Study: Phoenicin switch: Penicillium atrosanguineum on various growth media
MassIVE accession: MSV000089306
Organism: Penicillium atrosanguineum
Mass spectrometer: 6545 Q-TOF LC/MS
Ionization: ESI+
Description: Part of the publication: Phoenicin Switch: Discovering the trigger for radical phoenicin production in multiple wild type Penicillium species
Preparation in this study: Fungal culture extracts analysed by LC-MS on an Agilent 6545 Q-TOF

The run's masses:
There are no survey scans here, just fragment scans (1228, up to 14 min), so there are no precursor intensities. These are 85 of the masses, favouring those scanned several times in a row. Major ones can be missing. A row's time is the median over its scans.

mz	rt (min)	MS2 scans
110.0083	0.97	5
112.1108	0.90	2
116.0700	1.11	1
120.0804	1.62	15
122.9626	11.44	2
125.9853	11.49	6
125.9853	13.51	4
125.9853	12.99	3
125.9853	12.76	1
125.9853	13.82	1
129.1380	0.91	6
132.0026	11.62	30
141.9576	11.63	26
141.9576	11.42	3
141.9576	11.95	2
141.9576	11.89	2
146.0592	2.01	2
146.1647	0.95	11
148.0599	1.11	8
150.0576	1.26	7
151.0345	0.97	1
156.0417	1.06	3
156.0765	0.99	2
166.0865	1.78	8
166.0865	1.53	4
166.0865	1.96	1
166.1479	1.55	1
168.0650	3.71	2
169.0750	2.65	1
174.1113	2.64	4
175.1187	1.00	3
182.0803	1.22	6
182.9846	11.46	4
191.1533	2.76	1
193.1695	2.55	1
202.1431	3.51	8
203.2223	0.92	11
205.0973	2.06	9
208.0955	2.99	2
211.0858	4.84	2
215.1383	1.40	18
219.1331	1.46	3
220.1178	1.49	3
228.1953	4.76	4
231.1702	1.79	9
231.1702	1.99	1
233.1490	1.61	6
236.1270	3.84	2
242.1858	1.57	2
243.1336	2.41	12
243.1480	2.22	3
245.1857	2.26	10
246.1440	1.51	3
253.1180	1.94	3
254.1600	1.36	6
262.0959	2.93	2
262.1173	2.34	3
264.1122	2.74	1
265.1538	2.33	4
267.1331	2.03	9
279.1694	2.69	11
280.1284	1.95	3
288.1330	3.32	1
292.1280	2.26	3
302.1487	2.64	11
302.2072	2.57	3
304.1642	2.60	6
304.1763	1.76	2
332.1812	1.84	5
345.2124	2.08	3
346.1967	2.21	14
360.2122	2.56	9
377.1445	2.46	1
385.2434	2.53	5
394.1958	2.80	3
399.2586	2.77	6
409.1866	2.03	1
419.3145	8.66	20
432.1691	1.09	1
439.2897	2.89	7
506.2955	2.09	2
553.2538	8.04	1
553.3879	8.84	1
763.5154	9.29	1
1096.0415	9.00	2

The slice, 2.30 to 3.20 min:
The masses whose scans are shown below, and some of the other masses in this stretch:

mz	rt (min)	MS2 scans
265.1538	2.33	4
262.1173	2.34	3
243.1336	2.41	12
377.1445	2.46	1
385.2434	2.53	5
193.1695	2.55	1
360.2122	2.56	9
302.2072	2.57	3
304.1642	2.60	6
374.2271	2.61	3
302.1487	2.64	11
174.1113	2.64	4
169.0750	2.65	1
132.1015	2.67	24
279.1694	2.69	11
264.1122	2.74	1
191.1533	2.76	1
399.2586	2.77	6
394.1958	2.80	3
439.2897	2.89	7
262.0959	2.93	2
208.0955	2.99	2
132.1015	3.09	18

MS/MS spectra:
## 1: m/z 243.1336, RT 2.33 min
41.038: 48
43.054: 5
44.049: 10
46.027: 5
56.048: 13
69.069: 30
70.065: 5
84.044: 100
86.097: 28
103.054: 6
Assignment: Ion C11H19N2O4+, likely [M+H]+ of C11H18N2O4; structure open. Confidence 0.72.
Peak assignments:
- 103.054 C8H7+
- 86.097 C5H12N+ (loss of C6H7NO4)
- 84.044 C4H6NO+ (loss of C7H13NO3)
- 70.065 C4H8N+ (loss of C7H11NO4)
- 69.069 C5H9+ (loss of C6H10N2O4)
- 44.049 C2H6N+ (loss of C9H13NO4)
- 43.054 C3H7+
- 41.038 C3H5+
Ranked candidates:
- Pyroglutamylleucine, CC(C)CC(NC(=O)C1CCC(=O)N1)C(=O)O as [M+H]+ 0.16
- CC(C)CC1NC(=O)C(CCC(=O)O)NC1=O as [M+H]+ 0.04
- Glu-Leu, CC(C)CC(NC(=O)C(N)CCC(=O)O)C(=O)O as [M+H-H2O]+ 0.03
- something else 0.77

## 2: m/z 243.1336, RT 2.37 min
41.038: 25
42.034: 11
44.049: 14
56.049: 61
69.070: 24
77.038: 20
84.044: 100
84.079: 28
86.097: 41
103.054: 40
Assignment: Tentative composition C11H19N2O4+. Confidence 0.81. Class: Carboxylic acids and derivatives.
Peak assignments:
- 103.054 C8H7+
- 86.097 C5H12N+ (loss of C6H7NO4)
- 84.044 C4H6NO+ (loss of C7H13NO3)
- 77.038 C6H5+ (loss of C5H14N2O4)
- 69.070 C5H9+ (loss of C6H10N2O4)
- 56.049 C3H6N+ (loss of C8H13NO4)
- 44.049 C2H6N+ (loss of C9H13NO4)
- 42.034 C2H4N+
- 41.038 C3H5+
Ranked candidates:
- Pyroglutamylleucine, CC(C)CC(NC(=O)C1CCC(=O)N1)C(=O)O as [M+H]+ 0.15
- CC(C)CC1NC(=O)C(CCC(=O)O)NC1=O as [M+H]+ 0.04
- Glu-Leu, CC(C)CC(NC(=O)C(N)CCC(=O)O)C(=O)O as [M+H-H2O]+ 0.03
- something else 0.78

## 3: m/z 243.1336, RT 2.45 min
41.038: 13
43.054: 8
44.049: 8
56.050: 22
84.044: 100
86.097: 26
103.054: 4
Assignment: Ion C11H19N2O4+, likely [M+H]+ of C11H18N2O4; structure open. Confidence 0.72.
Peak assignments:
- 103.054 C8H7+
- 86.097 C5H12N+ (loss of C6H7NO4)
- 84.044 C4H6NO+ (loss of C7H13NO3)
- 56.050 C3H6N+ (loss of C8H13NO4)
- 44.049 C2H6N+ (loss of C9H13NO4)
- 43.054 C3H7+
- 41.038 C3H5+
Ranked candidates:
- Pyroglutamylleucine, CC(C)CC(NC(=O)C1CCC(=O)N1)C(=O)O as [M+H]+ 0.16
- CC(C)CC1NC(=O)C(CCC(=O)O)NC1=O as [M+H]+ 0.04
- Glu-Leu, CC(C)CC(NC(=O)C(N)CCC(=O)O)C(=O)O as [M+H-H2O]+ 0.03
- something else 0.77

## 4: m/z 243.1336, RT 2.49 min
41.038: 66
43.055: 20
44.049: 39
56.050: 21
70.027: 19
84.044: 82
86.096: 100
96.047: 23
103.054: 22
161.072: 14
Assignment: Tentative composition C11H19N2O4+. Confidence 0.81. Class: Carboxylic acids and derivatives.
Peak assignments:
- 161.072 C9H9N2O+
- 103.054 C8H7+
- 86.096 C5H12N+ (loss of C6H7NO4)
- 84.044 C4H6NO+ (loss of C7H13NO3)
- 56.050 C3H6N+ (loss of C8H13NO4)
- 44.049 C2H6N+ (loss of C9H13NO4)
- 43.055 C3H7+
- 41.038 C3H5+
Ranked candidates:
- Pyroglutamylleucine, CC(C)CC(NC(=O)C1CCC(=O)N1)C(=O)O as [M+H]+ 0.15
- CC(C)CC1NC(=O)C(CCC(=O)O)NC1=O as [M+H]+ 0.04
- Glu-Leu, CC(C)CC(NC(=O)C(N)CCC(=O)O)C(=O)O as [M+H-H2O]+ 0.03
- something else 0.78

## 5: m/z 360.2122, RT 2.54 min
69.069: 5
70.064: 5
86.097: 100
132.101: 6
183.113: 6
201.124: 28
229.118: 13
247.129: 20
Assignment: Ion C16H30N3O6+, likely [M+H]+ of C16H29N3O6; structure open. Confidence 0.99.
Peak assignments:
- 247.129 C10H19N2O5+ (loss of C6H11NO)
- 229.118 C10H17N2O4+ (loss of C6H13NO2)
- 201.124 C9H17N2O3+ (loss of C7H13NO3)
- 183.113 C9H15N2O2+ (loss of C7H15NO4)
- 132.101 C6H14NO2+
- 86.097 C5H12N+
- 70.064 C4H8N+
- 69.069 C5H9+
Ranked candidates for C16H29N3O6 [M+H]+:
- Ile-Asp-Ile, CCC(C)C(N)C(=O)NC(CC(=O)O)C(=O)NC(C(=O)O)C(C)CC 0.13
- Leu-Asp-Ile, CCC(C)C(NC(=O)C(CC(=O)O)NC(=O)C(N)CC(C)C)C(=O)O 0.08
- Ile-Asp-Leu, CCC(C)C(N)C(=O)NC(CC(=O)O)C(=O)NC(CC(C)C)C(=O)O 0.06
- Leu-Asp-Leu, CC(C)CC(N)C(=O)NC(CC(=O)O)C(=O)NC(CC(C)C)C(=O)O 0.06
- something else 0.67

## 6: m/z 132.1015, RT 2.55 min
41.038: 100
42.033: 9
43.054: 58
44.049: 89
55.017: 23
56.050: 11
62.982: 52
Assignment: [M+H]+ of C6H13NO2; a weak lead is Leucine, CC(C)CC(N)C(=O)O or something close to it. Confidence 0.63.
Peak assignments:
- 56.050 C3H6N+ (loss of C3H8O2)
- 55.017 C3H3O+
- 44.049 C2H6N+ (loss of C4H8O2)
- 43.054 C3H7+ (loss of C3H7NO2)
- 42.033 C2H4N+ (loss of C4H10O2)
- 41.038 C3H5+ (loss of C3H9NO2)

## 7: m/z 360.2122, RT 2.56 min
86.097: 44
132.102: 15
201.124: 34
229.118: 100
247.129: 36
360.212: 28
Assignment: Ion C16H30N3O6+, likely [M+H]+ of C16H29N3O6; structure open. Confidence 0.96.
Peak assignments:
- 360.212 precursor
- 247.129 C10H19N2O5+ (loss of C6H11NO)
- 229.118 C10H17N2O4+ (loss of C6H13NO2)
- 201.124 C9H17N2O3+ (loss of C7H13NO3)
- 132.102 C6H14NO2+
- 86.097 C5H12N+
Ranked candidates for C16H29N3O6 [M+H]+:
- Ile-Asp-Ile, CCC(C)C(N)C(=O)NC(CC(=O)O)C(=O)NC(C(=O)O)C(C)CC 0.13
- Leu-Asp-Ile, CCC(C)C(NC(=O)C(CC(=O)O)NC(=O)C(N)CC(C)C)C(=O)O 0.08
- Ile-Asp-Leu, CCC(C)C(N)C(=O)NC(CC(=O)O)C(=O)NC(CC(C)C)C(=O)O 0.06
- Leu-Asp-Leu, CC(C)CC(N)C(=O)NC(CC(=O)O)C(=O)NC(CC(C)C)C(=O)O 0.06
- something else 0.67

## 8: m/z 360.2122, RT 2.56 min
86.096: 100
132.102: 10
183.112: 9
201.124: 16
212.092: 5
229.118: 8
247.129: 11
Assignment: Ion C16H30N3O6+, likely [M+H]+ of C16H29N3O6; structure open. Confidence 0.99.
Peak assignments:
- 247.129 C10H19N2O5+ (loss of C6H11NO)
- 229.118 C10H17N2O4+ (loss of C6H13NO2)
- 212.092 C10H14NO4+ (loss of C6H16N2O2)
- 201.124 C9H17N2O3+ (loss of C7H13NO3)
- 183.112 C9H15N2O2+ (loss of C7H15NO4)
- 132.102 C6H14NO2+
- 86.096 C5H12N+
Ranked candidates for C16H29N3O6 [M+H]+:
- Ile-Asp-Ile, CCC(C)C(N)C(=O)NC(CC(=O)O)C(=O)NC(C(=O)O)C(C)CC 0.13
- Leu-Asp-Ile, CCC(C)C(NC(=O)C(CC(=O)O)NC(=O)C(N)CC(C)C)C(=O)O 0.08
- Ile-Asp-Leu, CCC(C)C(N)C(=O)NC(CC(=O)O)C(=O)NC(CC(C)C)C(=O)O 0.06
- Leu-Asp-Leu, CC(C)CC(N)C(=O)NC(CC(=O)O)C(=O)NC(CC(C)C)C(=O)O 0.06
- something else 0.67

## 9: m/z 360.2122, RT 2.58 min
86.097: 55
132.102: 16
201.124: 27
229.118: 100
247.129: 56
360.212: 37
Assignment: Ion C16H30N3O6+, likely [M+H]+ of C16H29N3O6; structure open. Confidence 0.95.
Peak assignments:
- 360.212 precursor
- 247.129 C10H19N2O5+ (loss of C6H11NO)
- 229.118 C10H17N2O4+ (loss of C6H13NO2)
- 201.124 C9H17N2O3+ (loss of C7H13NO3)
- 132.102 C6H14NO2+
- 86.097 C5H12N+
Ranked candidates for C16H29N3O6 [M+H]+:
- Ile-Asp-Ile, CCC(C)C(N)C(=O)NC(CC(=O)O)C(=O)NC(C(=O)O)C(C)CC 0.13
- Leu-Asp-Ile, CCC(C)C(NC(=O)C(CC(=O)O)NC(=O)C(N)CC(C)C)C(=O)O 0.08
- Ile-Asp-Leu, CCC(C)C(N)C(=O)NC(CC(=O)O)C(=O)NC(CC(C)C)C(=O)O 0.06
- Leu-Asp-Leu, CC(C)CC(N)C(=O)NC(CC(=O)O)C(=O)NC(CC(C)C)C(=O)O 0.06
- something else 0.67

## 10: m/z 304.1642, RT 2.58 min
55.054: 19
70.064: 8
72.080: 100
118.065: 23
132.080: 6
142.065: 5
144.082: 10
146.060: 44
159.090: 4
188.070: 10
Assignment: [M+H]+ of C16H21N3O3; probably Val-trp, CC(C)C(N)C(=O)NC(Cc1c[nH]c2ccccc12)C(=O)O or a near isomer. Confidence 0.85.
Peak assignments:
- 188.070 C11H10NO2+ (loss of C5H12N2O)
- 146.060 C9H8NO+ (loss of C7H14N2O2)
- 142.065 C10H8N+ (loss of C6H14N2O3)
- 132.080 C9H10N+ (loss of C7H12N2O3)
- 118.065 C8H8N+ (loss of C8H14N2O3)
- 72.080 C4H10N+
- 70.064 C4H8N+
- 55.054 C4H7+

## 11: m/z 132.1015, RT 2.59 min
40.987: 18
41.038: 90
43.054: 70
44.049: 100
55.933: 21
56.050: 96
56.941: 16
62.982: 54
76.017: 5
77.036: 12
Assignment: [M+H]+ of C6H13NO2; a weak lead is Leucine, CC(C)CC(N)C(=O)O or something close to it. Confidence 0.62. Class: Carboxylic acids and derivatives.
Peak assignments:
- 56.050 C3H6N+ (loss of C3H8O2)
- 44.049 C2H6N+ (loss of C4H8O2)
- 43.054 C3H7+ (loss of C3H7NO2)
- 41.038 C3H5+ (loss of C3H9NO2)

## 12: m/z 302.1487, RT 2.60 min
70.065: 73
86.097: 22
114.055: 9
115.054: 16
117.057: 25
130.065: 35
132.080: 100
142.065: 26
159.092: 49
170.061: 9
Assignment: [M+H]+ of C16H19N3O3; probably trp-pro, NC(Cc1c[nH]c2ccccc12)C(=O)N1CCCC1C(=O)O or a near isomer. Confidence 0.85. Class: Carboxylic acids and derivatives.
Peak assignments:
- 159.092 C10H11N2+ (loss of C6H9NO3)
- 142.065 C10H8N+ (loss of C6H12N2O3)
- 132.080 C9H10N+ (loss of C7H10N2O3)
- 130.065 C9H8N+ (loss of C7H12N2O3)
- 117.057 C8H7N+•
- 115.054 C9H7+ (loss of C7H13N3O3)
- 114.055 C5H8NO2+ (loss of C11H12N2O)
- 86.097 C5H12N+
- 70.065 C4H8N+
Ranked candidates for C16H19N3O3 [M+H]+:
- trp-pro, NC(Cc1c[nH]c2ccccc12)C(=O)N1CCCC1C(=O)O 0.47
- something else 0.53

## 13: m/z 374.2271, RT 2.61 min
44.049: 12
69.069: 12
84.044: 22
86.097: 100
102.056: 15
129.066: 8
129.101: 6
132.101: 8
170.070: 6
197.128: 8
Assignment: Ion C17H32N3O6+, likely [M+H]+ of C17H31N3O6; structure open. Confidence 0.80.
Peak assignments:
- 197.128 C10H17N2O2+ (loss of C7H15NO4)
- 170.070 C10H8N3+
- 132.101 C6H14NO2+
- 129.066 C5H9N2O2+
- 86.097 C5H12N+
- 84.044 C4H6NO+
- 69.069 C5H9+
- 44.049 C2H6N+
Ranked candidates for C17H31N3O6 [M+H]+:
- Ile-Glu-Ile, CCC(C)C(N)C(=O)NC(CCC(=O)O)C(=O)NC(C(=O)O)C(C)CC 0.15
- Ile-Glu-Leu, CCC(C)C(N)C(=O)NC(CCC(=O)O)C(=O)NC(CC(C)C)C(=O)O 0.07
- Leu-Glu-Ile, CCC(C)C(NC(=O)C(CCC(=O)O)NC(=O)C(N)CC(C)C)C(=O)O 0.07
- Ile-Leu-Glu, CCC(C)C(N)C(=O)NC(CC(C)C)C(=O)NC(CCC(=O)O)C(=O)O 0.05
- something else 0.66

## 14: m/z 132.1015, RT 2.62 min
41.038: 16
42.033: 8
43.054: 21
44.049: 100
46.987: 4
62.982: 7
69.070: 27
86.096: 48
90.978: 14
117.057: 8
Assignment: [M+H]+ of C6H13NO2; a weak lead is Leucine, CC(C)CC(N)C(=O)O or something close to it. Confidence 0.54. Class: Carboxylic acids and derivatives.
Peak assignments:
- 86.096 C5H12N+ (loss of CH2O2)
- 69.070 C5H9+ (loss of CH5NO2)
- 44.049 C2H6N+ (loss of C4H8O2)
- 43.054 C3H7+ (loss of C3H7NO2)
- 42.033 C2H4N+ (loss of C4H10O2)
- 41.038 C3H5+ (loss of C3H9NO2)

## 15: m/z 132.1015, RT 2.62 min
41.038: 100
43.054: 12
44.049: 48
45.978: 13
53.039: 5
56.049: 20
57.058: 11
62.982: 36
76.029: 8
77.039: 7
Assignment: [M+H]+ of C6H13NO2; a weak lead is Leucine, CC(C)CC(N)C(=O)O or something close to it. Confidence 0.63. Class: Carboxylic acids and derivatives.
Peak assignments:
- 56.049 C3H6N+ (loss of C3H8O2)
- 53.039 C4H5+
- 44.049 C2H6N+ (loss of C4H8O2)
- 43.054 C3H7+ (loss of C3H7NO2)
- 41.038 C3H5+ (loss of C3H9NO2)

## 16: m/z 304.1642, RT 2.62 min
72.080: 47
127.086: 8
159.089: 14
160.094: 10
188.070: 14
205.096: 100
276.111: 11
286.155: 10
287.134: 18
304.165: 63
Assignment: [M+H]+ of C16H21N3O3; probably Val-trp, CC(C)C(N)C(=O)NC(Cc1c[nH]c2ccccc12)C(=O)O or a near isomer. Confidence 0.74.
Peak assignments:
- 304.165 precursor
- 286.155 C16H20N3O2+ (loss of H2O)
- 205.096 C11H13N2O2+ (loss of C5H9NO)
- 188.070 C11H10NO2+ (loss of C5H12N2O)
- 127.086 C6H11N2O+ (loss of C10H11NO2)
- 72.080 C4H10N+

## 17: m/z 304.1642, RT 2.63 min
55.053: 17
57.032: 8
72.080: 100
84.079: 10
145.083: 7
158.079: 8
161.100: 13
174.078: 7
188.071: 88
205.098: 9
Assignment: [M+H]+ of C16H21N3O3; probably Val-trp, CC(C)C(N)C(=O)NC(Cc1c[nH]c2ccccc12)C(=O)O or a near isomer. Confidence 0.83.
Peak assignments:
- 205.098 C11H13N2O2+ (loss of C5H9NO)
- 188.071 C11H10NO2+ (loss of C5H12N2O)
- 72.080 C4H10N+

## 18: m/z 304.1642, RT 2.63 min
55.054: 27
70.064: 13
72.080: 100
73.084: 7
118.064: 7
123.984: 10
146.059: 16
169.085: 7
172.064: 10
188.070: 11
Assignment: [M+H]+ of C16H21N3O3; probably Val-trp, CC(C)C(N)C(=O)NC(Cc1c[nH]c2ccccc12)C(=O)O or a near isomer. Confidence 0.80.
Peak assignments:
- 188.070 C11H10NO2+ (loss of C5H12N2O)
- 172.064 C10H8N2O+•
- 169.085 C9H13O3+ (loss of C7H9N3)
- 146.059 C9H8NO+ (loss of C7H14N2O2)
- 72.080 C4H10N+
- 55.054 C4H7+

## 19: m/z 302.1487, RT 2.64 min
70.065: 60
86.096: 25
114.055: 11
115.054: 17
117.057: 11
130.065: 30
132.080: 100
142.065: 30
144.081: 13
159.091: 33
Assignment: [M+H]+ of C16H19N3O3; probably trp-pro, NC(Cc1c[nH]c2ccccc12)C(=O)N1CCCC1C(=O)O or a near isomer. Confidence 0.85. Class: Carboxylic acids and derivatives.
Peak assignments:
- 159.091 C10H11N2+ (loss of C6H9NO3)
- 144.081 C10H10N+ (loss of C6H10N2O3)
- 142.065 C10H8N+ (loss of C6H12N2O3)
- 132.080 C9H10N+ (loss of C7H10N2O3)
- 130.065 C9H8N+ (loss of C7H12N2O3)
- 117.057 C8H7N+•
- 115.054 C9H7+ (loss of C7H13N3O3)
- 114.055 C5H8NO2+ (loss of C11H12N2O)
- 86.096 C5H12N+
- 70.065 C4H8N+
Ranked candidates for C16H19N3O3 [M+H]+:
- trp-pro, NC(Cc1c[nH]c2ccccc12)C(=O)N1CCCC1C(=O)O 0.47
- something else 0.53

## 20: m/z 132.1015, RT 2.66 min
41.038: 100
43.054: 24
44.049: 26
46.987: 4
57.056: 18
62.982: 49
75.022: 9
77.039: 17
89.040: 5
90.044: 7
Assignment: [M+H]+ of C6H13NO2; a weak lead is Leucine, CC(C)CC(N)C(=O)O or something close to it. Confidence 0.62.
Peak assignments:
- 44.049 C2H6N+ (loss of C4H8O2)
- 43.054 C3H7+ (loss of C3H7NO2)
- 41.038 C3H5+ (loss of C3H9NO2)

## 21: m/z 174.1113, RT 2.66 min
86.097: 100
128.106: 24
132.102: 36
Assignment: [M+H]+ of C8H15NO3; a weak lead is N-acetyl-l-leucine, CC(=O)NC(CC(C)C)C(=O)O or something close to it. Confidence 0.63.
Peak assignments:
- 132.102 C6H14NO2+ (loss of C2H2O)
- 128.106 C7H14NO+ (loss of CH2O2)
- 86.097 C5H12N+ (loss of C3H4O3)

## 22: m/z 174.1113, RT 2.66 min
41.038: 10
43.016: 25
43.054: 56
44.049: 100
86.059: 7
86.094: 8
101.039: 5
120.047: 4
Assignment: [M+H]+ of C8H15NO3; a weak lead is N-acetyl-l-leucine, CC(=O)NC(CC(C)C)C(=O)O or something close to it. Confidence 0.51.
Peak assignments:
- 44.049 C2H6N+ (loss of C6H10O3)
- 43.054 C3H7+ (loss of C5H9NO3)
- 41.038 C3H5+ (loss of C5H11NO3)

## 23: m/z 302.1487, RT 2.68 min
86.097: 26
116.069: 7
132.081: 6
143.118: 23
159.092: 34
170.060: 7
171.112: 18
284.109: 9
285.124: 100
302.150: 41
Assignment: [M+H]+ of C16H19N3O3; probably trp-pro, NC(Cc1c[nH]c2ccccc12)C(=O)N1CCCC1C(=O)O or a near isomer. Confidence 0.76.
Peak assignments:
- 302.150 precursor
- 285.124 C16H17N2O3+ (loss of NH3)
- 171.112 C8H15N2O2+ (loss of C8H5NO)
- 170.060 C11H8NO+ (loss of C5H12N2O2)
- 159.092 C10H11N2+ (loss of C6H9NO3)
- 143.118 C7H15N2O+ (loss of C9H5NO2)
- 132.081 C9H10N+ (loss of C7H10N2O3)
- 86.097 C5H12N+

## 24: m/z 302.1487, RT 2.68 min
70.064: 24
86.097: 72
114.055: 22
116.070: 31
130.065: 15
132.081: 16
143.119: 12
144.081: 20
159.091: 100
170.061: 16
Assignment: [M+H]+ of C16H19N3O3; probably trp-pro, NC(Cc1c[nH]c2ccccc12)C(=O)N1CCCC1C(=O)O or a near isomer. Confidence 0.75. Class: Carboxylic acids and derivatives.
Peak assignments:
- 170.061 C11H8NO+ (loss of C5H12N2O2)
- 159.091 C10H11N2+ (loss of C6H9NO3)
- 144.081 C10H10N+ (loss of C6H10N2O3)
- 143.119 C7H15N2O+ (loss of C9H5NO2)
- 132.081 C9H10N+ (loss of C7H10N2O3)
- 130.065 C9H8N+ (loss of C7H12N2O3)
- 116.070 C5H10NO2+ (loss of C11H10N2O)
- 114.055 C5H8NO2+ (loss of C11H12N2O)
- 86.097 C5H12N+
- 70.064 C4H8N+

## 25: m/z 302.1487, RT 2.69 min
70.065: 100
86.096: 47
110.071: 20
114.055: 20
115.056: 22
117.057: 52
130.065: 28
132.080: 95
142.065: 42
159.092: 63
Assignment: [M+H]+ of C16H19N3O3; probably trp-pro, NC(Cc1c[nH]c2ccccc12)C(=O)N1CCCC1C(=O)O or a near isomer. Confidence 0.83. Class: Carboxylic acids and derivatives.
Peak assignments:
- 159.092 C10H11N2+ (loss of C6H9NO3)
- 142.065 C10H8N+ (loss of C6H12N2O3)
- 132.080 C9H10N+ (loss of C7H10N2O3)
- 130.065 C9H8N+ (loss of C7H12N2O3)
- 117.057 C8H7N+•
- 114.055 C5H8NO2+ (loss of C11H12N2O)
- 110.071 C5H8N3+ (loss of C11H12O3)
- 86.096 C5H12N+
- 70.065 C4H8N+
Ranked candidates for C16H19N3O3 [M+H]+:
- trp-pro, NC(Cc1c[nH]c2ccccc12)C(=O)N1CCCC1C(=O)O 0.47
- something else 0.53

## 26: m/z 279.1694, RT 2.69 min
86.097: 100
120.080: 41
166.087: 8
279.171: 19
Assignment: [M+H]+ of C15H22N2O3; a weak lead is H-Leu-Phe-OH, CC(C)CC(N)C(=O)NC(Cc1ccccc1)C(=O)O or something close to it. Confidence 0.53. Class: Carboxylic acids and derivatives.
Peak assignments:
- 279.171 precursor
- 166.087 C9H12NO2+ (loss of C6H11NO)
- 120.080 C8H10N+ (loss of C7H13NO3)
- 86.097 C5H12N+ (loss of C10H11NO3)

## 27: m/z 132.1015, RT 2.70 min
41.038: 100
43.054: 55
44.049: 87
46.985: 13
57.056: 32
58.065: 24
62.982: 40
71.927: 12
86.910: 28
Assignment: [M+H]+ of C6H13NO2; a weak lead is Leucine, CC(C)CC(N)C(=O)O or something close to it. Confidence 0.62. Class: Carboxylic acids and derivatives.
Peak assignments:
- 58.065 C3H8N+ (loss of C3H6O2)
- 44.049 C2H6N+ (loss of C4H8O2)
- 43.054 C3H7+ (loss of C3H7NO2)
- 41.038 C3H5+ (loss of C3H9NO2)

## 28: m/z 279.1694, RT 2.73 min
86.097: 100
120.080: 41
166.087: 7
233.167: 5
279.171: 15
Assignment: [M+H]+ of C15H22N2O3; a weak lead is H-Leu-Phe-OH, CC(C)CC(N)C(=O)NC(Cc1ccccc1)C(=O)O or something close to it. Confidence 0.53.
Peak assignments:
- 279.171 precursor
- 166.087 C9H12NO2+ (loss of C6H11NO)
- 120.080 C8H10N+ (loss of C7H13NO3)
- 86.097 C5H12N+ (loss of C10H11NO3)

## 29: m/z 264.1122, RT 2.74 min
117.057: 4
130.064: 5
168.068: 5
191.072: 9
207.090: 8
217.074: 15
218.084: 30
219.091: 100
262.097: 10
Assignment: Ion C16H14N3O+, likely [M+H]+ of C16H13N3O; structure open. Confidence 0.82.
Peak assignments:
- 219.091 C15H11N2+ (loss of CH3NO)
- 218.084 C15H10N2+•
- 130.064 C9H8N+ (loss of C7H6N2O)

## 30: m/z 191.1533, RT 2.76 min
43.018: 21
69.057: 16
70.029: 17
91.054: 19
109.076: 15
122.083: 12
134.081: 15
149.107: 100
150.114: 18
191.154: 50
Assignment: Ion C12H19N2+, likely [M+H]+ of C12H18N2; structure open. Confidence 0.82.
Peak assignments:
- 191.154 precursor
- 150.114 C9H14N2+•
- 149.107 C9H13N2+ (loss of C3H6)
- 122.083 C7H10N2+•
- 109.076 C6H9N2+ (loss of C6H10)
- 91.054 C7H7+ (loss of C5H12N2)

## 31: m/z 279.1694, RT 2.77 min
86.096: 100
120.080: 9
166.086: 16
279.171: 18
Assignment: [M+H]+ of C15H22N2O3; a weak lead is H-Leu-Phe-OH, CC(C)CC(N)C(=O)NC(Cc1ccccc1)C(=O)O or something close to it. Confidence 0.53.
Peak assignments:
- 279.171 precursor
- 166.086 C9H12NO2+ (loss of C6H11NO)
- 120.080 C8H10N+ (loss of C7H13NO3)
- 86.096 C5H12N+ (loss of C10H11NO3)

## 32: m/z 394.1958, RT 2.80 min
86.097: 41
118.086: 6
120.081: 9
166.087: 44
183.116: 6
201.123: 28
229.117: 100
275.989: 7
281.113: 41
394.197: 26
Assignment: Ion C19H28N3O6+, likely [M+H]+ of C19H27N3O6; structure open. Confidence 0.97.
Peak assignments:
- 394.197 precursor
- 281.113 C13H17N2O5+ (loss of C6H11NO)
- 229.117 C10H17N2O4+ (loss of C9H11NO2)
- 201.123 C9H17N2O3+ (loss of C10H11NO3)
- 183.116 C14H15+
- 166.087 C9H12NO2+
- 120.081 C8H10N+
- 118.086 C5H12NO2+
- 86.097 C5H12N+
Ranked candidates for C19H27N3O6 [M+H]+:
- Ile-Asp-Phe, CCC(C)C(N)C(=O)NC(CC(=O)O)C(=O)NC(Cc1ccccc1)C(=O)O 0.07
- Leu-Asp-Phe, CC(C)CC(N)C(=O)NC(CC(=O)O)C(=O)NC(Cc1ccccc1)C(=O)O 0.07
- something else 0.86

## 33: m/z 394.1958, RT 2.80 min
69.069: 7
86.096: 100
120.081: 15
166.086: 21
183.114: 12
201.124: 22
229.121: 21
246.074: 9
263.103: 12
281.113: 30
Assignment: Ion C19H28N3O6+, likely [M+H]+ of C19H27N3O6; structure open. Confidence 0.98.
Peak assignments:
- 281.113 C13H17N2O5+ (loss of C6H11NO)
- 263.103 C13H15N2O4+ (loss of C6H13NO2)
- 246.074 C13H12NO4+ (loss of C6H16N2O2)
- 201.124 C9H17N2O3+ (loss of C10H11NO3)
- 183.114 C9H15N2O2+
- 166.086 C9H12NO2+
- 120.081 C8H10N+
- 86.096 C5H12N+
- 69.069 C5H9+

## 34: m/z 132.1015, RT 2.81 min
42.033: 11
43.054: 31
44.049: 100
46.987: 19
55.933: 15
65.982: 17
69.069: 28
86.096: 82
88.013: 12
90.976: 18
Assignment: [M+H]+ of C6H13NO2; a weak lead is Leucine, CC(C)CC(N)C(=O)O or something close to it. Confidence 0.54.
Peak assignments:
- 86.096 C5H12N+ (loss of CH2O2)
- 69.069 C5H9+ (loss of CH5NO2)
- 44.049 C2H6N+ (loss of C4H8O2)
- 43.054 C3H7+ (loss of C3H7NO2)
- 42.033 C2H4N+ (loss of C4H10O2)

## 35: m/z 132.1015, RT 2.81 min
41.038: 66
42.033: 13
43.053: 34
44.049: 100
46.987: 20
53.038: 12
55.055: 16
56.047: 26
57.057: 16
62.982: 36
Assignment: [M+H]+ of C6H13NO2; a weak lead is Leucine, CC(C)CC(N)C(=O)O or something close to it. Confidence 0.64.
Peak assignments:
- 53.038 C4H5+
- 44.049 C2H6N+ (loss of C4H8O2)
- 42.033 C2H4N+ (loss of C4H10O2)
- 41.038 C3H5+ (loss of C3H9NO2)

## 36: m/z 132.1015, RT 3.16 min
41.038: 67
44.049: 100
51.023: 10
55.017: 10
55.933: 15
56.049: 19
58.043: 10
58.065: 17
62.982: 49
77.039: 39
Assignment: [M+H]+ of C6H13NO2; a weak lead is Leucine, CC(C)CC(N)C(=O)O or something close to it. Confidence 0.61. Class: Carboxylic acids and derivatives.
Peak assignments:
- 58.065 C3H8N+ (loss of C3H6O2)
- 56.049 C3H6N+ (loss of C3H8O2)
- 55.017 C3H3O+
- 51.023 C4H3+
- 44.049 C2H6N+ (loss of C4H8O2)
- 41.038 C3H5+ (loss of C3H9NO2)

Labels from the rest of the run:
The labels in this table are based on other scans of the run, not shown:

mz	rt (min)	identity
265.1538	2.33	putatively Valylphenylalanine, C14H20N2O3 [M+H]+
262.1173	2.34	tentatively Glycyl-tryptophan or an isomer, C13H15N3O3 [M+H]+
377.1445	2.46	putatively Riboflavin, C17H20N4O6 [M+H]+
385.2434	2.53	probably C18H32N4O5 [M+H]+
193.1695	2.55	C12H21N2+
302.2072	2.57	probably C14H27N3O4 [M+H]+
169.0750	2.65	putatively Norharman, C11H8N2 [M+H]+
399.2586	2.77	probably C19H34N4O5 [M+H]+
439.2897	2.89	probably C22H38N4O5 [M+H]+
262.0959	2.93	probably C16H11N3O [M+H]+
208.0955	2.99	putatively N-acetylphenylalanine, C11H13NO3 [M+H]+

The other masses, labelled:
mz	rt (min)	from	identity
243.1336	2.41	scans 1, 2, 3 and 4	probably C11H18N2O4 [M+H]+
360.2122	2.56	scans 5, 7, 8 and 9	probably C16H29N3O6 [M+H]+
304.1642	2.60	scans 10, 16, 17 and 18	likely Val-trp or an isomer, C16H21N3O3 [M+H]+
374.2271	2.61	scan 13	probably C17H31N3O6 [M+H]+
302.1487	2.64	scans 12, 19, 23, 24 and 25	likely trp-pro or an isomer, C16H19N3O3 [M+H]+
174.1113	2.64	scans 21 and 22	tentatively N-acetyl-l-leucine or an isomer, C8H15NO3 [M+H]+
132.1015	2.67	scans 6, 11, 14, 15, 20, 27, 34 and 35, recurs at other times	tentatively Leucine or an isomer, C6H13NO2 [M+H]+ (perhaps background, or a peak's tail)
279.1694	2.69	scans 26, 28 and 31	tentatively H-Leu-Phe-OH or an isomer, C15H22N2O3 [M+H]+
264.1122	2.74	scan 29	probably C16H13N3O [M+H]+
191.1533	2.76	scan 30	probably C12H18N2 [M+H]+
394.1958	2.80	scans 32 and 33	probably C19H27N3O6 [M+H]+
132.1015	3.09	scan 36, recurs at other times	tentatively Leucine or an isomer, C6H13NO2 [M+H]+ (perhaps background, or a peak's tail)